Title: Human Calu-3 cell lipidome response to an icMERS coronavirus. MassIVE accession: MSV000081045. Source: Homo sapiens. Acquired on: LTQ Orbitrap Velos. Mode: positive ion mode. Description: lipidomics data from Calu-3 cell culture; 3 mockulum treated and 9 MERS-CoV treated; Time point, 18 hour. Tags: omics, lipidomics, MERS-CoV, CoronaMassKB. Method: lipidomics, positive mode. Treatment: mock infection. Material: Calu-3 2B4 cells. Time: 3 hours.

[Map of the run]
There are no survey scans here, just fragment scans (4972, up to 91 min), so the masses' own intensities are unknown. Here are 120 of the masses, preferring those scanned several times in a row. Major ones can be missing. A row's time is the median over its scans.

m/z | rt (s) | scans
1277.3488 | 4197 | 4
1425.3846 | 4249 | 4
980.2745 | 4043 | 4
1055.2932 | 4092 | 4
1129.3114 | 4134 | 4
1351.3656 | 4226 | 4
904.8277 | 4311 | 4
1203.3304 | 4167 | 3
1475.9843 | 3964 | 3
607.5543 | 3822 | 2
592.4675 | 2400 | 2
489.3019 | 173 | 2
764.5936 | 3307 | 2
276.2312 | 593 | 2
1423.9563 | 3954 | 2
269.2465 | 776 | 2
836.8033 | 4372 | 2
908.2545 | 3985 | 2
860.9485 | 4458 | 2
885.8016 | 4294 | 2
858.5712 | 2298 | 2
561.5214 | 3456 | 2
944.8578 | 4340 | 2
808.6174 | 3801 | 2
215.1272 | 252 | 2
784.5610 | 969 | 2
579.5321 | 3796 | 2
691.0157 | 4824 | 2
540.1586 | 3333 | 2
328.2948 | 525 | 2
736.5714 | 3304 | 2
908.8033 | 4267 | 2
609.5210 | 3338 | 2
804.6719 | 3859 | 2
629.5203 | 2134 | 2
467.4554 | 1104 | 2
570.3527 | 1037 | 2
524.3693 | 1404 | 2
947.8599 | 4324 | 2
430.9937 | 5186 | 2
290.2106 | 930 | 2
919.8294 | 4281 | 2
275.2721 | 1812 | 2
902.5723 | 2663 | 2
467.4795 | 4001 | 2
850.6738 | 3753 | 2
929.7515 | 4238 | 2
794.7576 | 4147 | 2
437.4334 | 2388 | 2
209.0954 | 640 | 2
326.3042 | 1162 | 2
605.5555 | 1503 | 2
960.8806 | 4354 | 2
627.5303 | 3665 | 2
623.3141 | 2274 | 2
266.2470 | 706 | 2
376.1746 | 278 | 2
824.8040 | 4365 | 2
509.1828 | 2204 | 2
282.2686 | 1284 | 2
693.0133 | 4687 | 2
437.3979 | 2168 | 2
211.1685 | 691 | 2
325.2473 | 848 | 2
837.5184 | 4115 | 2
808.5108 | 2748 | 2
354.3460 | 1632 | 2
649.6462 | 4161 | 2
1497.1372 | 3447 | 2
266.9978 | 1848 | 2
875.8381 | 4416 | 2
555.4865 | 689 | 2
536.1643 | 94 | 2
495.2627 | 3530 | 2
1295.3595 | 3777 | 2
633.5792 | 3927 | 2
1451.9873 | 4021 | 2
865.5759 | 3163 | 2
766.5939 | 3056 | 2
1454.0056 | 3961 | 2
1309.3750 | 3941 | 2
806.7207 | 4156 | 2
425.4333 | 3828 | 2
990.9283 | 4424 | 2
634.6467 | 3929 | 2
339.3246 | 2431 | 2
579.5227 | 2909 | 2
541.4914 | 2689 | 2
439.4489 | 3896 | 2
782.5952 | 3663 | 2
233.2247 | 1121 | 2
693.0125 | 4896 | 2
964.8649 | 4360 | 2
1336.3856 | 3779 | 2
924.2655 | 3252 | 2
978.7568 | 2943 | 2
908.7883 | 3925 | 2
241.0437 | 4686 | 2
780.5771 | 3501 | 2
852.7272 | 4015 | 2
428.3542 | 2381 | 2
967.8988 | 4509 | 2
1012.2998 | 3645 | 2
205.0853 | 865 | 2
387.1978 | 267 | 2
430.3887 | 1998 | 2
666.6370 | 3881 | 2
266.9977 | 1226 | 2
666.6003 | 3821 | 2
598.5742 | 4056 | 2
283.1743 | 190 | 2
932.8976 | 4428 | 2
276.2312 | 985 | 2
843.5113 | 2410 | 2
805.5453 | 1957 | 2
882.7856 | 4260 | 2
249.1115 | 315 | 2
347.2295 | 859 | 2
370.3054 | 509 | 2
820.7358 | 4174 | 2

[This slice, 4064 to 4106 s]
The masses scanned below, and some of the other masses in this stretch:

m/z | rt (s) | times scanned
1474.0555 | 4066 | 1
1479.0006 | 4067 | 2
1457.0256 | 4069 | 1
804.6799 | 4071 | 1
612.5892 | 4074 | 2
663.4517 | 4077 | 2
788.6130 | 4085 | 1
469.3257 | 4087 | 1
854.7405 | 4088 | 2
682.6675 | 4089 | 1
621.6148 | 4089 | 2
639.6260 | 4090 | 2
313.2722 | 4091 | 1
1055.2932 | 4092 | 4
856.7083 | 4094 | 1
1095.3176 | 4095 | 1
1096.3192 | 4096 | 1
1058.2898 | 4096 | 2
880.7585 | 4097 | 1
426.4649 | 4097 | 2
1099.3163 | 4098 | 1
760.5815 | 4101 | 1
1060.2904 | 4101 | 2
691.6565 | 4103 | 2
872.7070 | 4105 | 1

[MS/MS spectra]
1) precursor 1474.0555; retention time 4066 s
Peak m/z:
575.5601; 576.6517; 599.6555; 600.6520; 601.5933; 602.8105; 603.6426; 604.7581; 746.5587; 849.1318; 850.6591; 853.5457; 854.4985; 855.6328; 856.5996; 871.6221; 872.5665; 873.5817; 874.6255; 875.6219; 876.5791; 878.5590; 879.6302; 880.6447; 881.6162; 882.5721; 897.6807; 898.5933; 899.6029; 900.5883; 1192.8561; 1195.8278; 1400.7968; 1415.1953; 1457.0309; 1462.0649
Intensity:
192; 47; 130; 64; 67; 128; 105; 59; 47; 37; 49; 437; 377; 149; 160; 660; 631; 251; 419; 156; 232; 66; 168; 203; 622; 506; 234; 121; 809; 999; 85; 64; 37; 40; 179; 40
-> Ion formula probably C81H152NO17P2+. The selected precursor is its M+1 isotope peak.

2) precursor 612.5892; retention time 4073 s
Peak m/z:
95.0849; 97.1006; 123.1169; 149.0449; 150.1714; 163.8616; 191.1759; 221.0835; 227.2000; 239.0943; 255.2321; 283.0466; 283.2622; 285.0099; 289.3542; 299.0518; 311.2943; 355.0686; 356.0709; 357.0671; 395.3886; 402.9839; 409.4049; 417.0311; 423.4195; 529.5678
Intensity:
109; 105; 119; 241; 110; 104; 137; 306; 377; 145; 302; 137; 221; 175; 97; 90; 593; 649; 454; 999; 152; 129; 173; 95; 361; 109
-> C38H78NO4+; most likely C38H74O4 as [M+NH4]+. No structure assigned.

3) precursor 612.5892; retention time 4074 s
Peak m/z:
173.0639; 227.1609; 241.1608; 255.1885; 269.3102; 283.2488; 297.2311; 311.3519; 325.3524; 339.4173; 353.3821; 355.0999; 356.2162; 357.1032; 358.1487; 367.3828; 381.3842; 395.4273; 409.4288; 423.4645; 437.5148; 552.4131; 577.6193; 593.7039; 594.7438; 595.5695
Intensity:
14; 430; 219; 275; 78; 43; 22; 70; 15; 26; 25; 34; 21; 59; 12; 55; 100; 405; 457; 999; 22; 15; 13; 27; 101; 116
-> Ion formula probably C38H78NO4+.

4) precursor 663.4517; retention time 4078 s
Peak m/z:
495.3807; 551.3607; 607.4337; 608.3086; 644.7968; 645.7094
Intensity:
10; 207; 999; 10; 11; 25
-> Composition C42H64O4P+; not identified further. This scan alone may not settle the call. Much of the strong signal is not assigned to this ion.

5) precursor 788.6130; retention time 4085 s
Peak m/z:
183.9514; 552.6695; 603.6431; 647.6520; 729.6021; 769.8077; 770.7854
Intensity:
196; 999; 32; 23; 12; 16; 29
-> Ion formula probably C44H87NO8P+. Much of the strong signal is not assigned to this ion.

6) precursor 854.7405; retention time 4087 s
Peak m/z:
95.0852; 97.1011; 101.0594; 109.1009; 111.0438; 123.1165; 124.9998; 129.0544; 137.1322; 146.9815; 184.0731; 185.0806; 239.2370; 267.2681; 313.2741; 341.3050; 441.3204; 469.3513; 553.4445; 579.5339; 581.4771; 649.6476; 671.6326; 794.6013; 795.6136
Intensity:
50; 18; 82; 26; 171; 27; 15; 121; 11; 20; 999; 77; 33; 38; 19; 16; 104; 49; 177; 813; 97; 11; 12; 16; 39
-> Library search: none. Formula: undetermined. By mass alone: 129.0544 C6H9O3+, 111.0438 C6H7O2+.

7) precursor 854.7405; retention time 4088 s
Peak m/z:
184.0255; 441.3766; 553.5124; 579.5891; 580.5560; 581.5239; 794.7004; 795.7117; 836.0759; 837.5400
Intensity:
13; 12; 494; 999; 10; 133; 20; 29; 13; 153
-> Composition C51H100NO8+; not identified further. This scan alone may not settle the call.

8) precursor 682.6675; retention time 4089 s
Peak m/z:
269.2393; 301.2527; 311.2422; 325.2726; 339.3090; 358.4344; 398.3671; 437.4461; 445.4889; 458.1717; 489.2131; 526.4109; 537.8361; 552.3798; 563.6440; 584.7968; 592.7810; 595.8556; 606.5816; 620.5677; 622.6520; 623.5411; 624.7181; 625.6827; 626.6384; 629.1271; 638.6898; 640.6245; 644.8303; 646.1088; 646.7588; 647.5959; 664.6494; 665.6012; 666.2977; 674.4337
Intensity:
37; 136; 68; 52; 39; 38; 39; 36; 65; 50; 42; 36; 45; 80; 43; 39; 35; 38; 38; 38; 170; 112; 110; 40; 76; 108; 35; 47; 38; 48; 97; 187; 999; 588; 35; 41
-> Ion formula probably C43H88NO4+.

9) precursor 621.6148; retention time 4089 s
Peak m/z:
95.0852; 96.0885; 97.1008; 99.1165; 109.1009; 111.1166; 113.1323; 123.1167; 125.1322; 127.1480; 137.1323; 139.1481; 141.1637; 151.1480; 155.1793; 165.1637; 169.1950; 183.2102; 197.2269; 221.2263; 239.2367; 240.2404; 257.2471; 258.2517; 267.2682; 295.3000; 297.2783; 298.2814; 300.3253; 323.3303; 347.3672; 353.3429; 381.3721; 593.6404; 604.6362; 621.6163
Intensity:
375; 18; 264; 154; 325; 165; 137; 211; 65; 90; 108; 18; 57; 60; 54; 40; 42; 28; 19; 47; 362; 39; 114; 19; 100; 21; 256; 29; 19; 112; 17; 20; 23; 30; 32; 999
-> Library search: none. Ranked ion formulas (unconfirmed): C41H81O3+ 0.84. Top candidate: [M+H]+ of C41H80O3. Assuming C41H81O3+: assigned product ions: 381.3721 C25H49O2+, 347.3672 C25H47+, 323.3303 C22H43O+, 297.2783 C19H37O2+, 295.3000 C20H39O+, 267.2682 C18H35O+, 257.2471 C16H33O2+, 239.2367 C16H31O+, 221.2263 C16H29+, 197.2269 C14H29+, 183.2102 C13H27+, 169.1950 C12H25+, 165.1637 C12H21+, 155.1793 C11H23+, 151.1480 C11H19+, 141.1637 C10H21+, 139.1481 C10H19+, 137.1323 C10H17+, 127.1480 C9H19+, 125.1322 C9H17+, 123.1167 C9H15+, 113.1323 C8H17+, 111.1166 C8H15+, 109.1009 C8H13+, 99.1165 C7H15+, 97.1008 C7H13+, 95.0852 C7H11+.

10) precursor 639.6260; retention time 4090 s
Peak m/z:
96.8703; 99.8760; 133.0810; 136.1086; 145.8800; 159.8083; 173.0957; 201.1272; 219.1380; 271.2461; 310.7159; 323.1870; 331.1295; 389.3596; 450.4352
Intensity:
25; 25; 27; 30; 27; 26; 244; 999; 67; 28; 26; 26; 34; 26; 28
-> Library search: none. Ranked ion formulas (unconfirmed): C41H83O4+ 0.67. Top candidate: [M+H]+ of C41H82O4.

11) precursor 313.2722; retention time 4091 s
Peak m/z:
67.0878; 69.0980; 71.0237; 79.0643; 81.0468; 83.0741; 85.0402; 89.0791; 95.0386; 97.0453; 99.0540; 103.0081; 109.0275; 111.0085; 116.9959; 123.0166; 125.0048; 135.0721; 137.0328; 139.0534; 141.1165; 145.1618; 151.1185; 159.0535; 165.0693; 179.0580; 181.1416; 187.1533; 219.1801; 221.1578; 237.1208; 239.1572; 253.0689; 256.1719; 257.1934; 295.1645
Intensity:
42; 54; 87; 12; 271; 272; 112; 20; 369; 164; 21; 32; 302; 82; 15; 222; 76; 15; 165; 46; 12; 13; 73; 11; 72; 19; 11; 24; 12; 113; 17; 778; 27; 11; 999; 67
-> Ion formula probably C19H37O3+. This scan alone may not settle the call. Much of the strong signal is not assigned to this ion.

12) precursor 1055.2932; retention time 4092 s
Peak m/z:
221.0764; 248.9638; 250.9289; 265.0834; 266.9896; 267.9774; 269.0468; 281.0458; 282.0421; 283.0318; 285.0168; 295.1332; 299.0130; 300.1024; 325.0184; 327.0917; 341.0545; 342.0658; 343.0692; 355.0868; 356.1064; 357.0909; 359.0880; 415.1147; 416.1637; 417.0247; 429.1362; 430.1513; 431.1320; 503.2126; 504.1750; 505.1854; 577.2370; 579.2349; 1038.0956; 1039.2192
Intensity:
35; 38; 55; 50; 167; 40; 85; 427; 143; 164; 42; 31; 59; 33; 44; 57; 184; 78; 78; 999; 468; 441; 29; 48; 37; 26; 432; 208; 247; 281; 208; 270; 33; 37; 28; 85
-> Reads as siloxane background ion. This scan alone may not settle the call. (p = 0.93)

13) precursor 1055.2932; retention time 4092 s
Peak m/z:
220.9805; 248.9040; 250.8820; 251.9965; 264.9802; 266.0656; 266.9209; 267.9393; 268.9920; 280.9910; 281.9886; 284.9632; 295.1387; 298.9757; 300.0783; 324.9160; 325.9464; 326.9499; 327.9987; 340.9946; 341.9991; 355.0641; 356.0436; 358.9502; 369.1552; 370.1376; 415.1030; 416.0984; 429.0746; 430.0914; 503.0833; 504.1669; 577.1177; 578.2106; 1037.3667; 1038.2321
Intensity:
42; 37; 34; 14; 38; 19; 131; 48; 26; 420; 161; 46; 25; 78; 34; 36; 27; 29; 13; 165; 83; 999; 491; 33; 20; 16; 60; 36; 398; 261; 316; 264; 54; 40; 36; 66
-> Reads as siloxane background ion. This scan alone may not settle the call. (p = 0.93)

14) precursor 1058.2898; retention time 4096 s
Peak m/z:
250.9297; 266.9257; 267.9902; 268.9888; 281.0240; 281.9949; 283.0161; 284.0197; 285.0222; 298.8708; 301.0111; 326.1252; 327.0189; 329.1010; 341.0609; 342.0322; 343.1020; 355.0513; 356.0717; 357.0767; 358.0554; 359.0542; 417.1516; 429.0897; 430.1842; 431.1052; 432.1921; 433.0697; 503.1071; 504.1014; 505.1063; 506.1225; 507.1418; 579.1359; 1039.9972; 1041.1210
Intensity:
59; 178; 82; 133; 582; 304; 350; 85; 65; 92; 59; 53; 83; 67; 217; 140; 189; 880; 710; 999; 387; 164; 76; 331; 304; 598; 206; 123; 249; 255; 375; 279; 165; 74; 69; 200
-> Reads as siloxane background ion. This scan alone may not settle the call. (p = 0.93)

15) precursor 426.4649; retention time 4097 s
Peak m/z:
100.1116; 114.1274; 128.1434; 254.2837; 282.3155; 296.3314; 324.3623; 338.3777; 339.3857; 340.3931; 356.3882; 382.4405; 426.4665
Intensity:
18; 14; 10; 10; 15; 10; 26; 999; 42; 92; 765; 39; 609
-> Composition C28H60NO+; not identified further. (p = 0.98). Class: Organonitrogen compounds.
Peak assignments: m/z 426.4665 precursor | m/z 356.3882 C23H50NO+ loss of C5H10 | m/z 340.3931 C23H50N+ loss of C5H10O | m/z 338.3777 C23H48N+ loss of C5H12O

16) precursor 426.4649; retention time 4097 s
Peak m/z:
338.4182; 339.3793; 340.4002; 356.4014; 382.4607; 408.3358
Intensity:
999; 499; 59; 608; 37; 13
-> Composition C28H60NO+; not identified further. This scan alone may not settle the call. Much of the strong signal is not assigned to this ion.

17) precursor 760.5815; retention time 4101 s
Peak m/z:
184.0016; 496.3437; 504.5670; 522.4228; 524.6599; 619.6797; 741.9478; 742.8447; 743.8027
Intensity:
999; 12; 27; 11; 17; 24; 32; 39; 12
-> Composition C42H83NO8P+; not identified further. This scan alone may not settle the call.

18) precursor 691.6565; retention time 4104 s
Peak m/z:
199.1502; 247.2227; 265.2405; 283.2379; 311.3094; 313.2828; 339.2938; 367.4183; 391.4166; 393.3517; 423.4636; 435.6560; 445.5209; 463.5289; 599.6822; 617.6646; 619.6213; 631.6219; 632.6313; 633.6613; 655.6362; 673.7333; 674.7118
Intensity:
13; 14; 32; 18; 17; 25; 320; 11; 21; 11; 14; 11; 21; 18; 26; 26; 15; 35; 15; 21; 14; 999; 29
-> Ion formula probably C45H87O4+. This ion alone may not settle the call. Much of the strong signal is not assigned to this ion.

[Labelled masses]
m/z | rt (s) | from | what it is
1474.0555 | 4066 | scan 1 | perhaps an isotope peak of C81H152NO17P2+
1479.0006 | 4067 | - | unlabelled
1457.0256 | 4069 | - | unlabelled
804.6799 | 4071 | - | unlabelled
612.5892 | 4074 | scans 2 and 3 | probably C38H74O4 [M+NH4]+
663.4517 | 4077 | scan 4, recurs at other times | probably C42H64O4P+ (the spectrum may be mixed) (perhaps background, or a peak's tail)
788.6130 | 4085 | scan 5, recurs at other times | tentatively C44H87NO8P+ (the spectrum may be mixed) (perhaps background, or a peak's tail)
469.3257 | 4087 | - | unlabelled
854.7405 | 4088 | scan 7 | probably C51H100NO8+
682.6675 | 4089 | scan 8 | tentatively C43H88NO4+
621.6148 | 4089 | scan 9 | unlabelled
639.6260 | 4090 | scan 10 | unlabelled
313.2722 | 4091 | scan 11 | tentatively C19H37O3+ (the spectrum may be mixed)
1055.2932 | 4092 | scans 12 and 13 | probably a siloxane background ion
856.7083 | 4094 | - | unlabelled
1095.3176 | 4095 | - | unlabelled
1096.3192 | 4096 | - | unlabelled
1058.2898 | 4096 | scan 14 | probably a siloxane background ion
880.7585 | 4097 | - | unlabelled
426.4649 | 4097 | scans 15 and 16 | C28H60NO+
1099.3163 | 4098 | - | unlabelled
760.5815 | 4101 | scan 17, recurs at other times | probably C42H83NO8P+ (perhaps background, or a peak's tail)
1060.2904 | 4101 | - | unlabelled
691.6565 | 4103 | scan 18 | tentatively C45H87O4+ (the spectrum may be mixed)
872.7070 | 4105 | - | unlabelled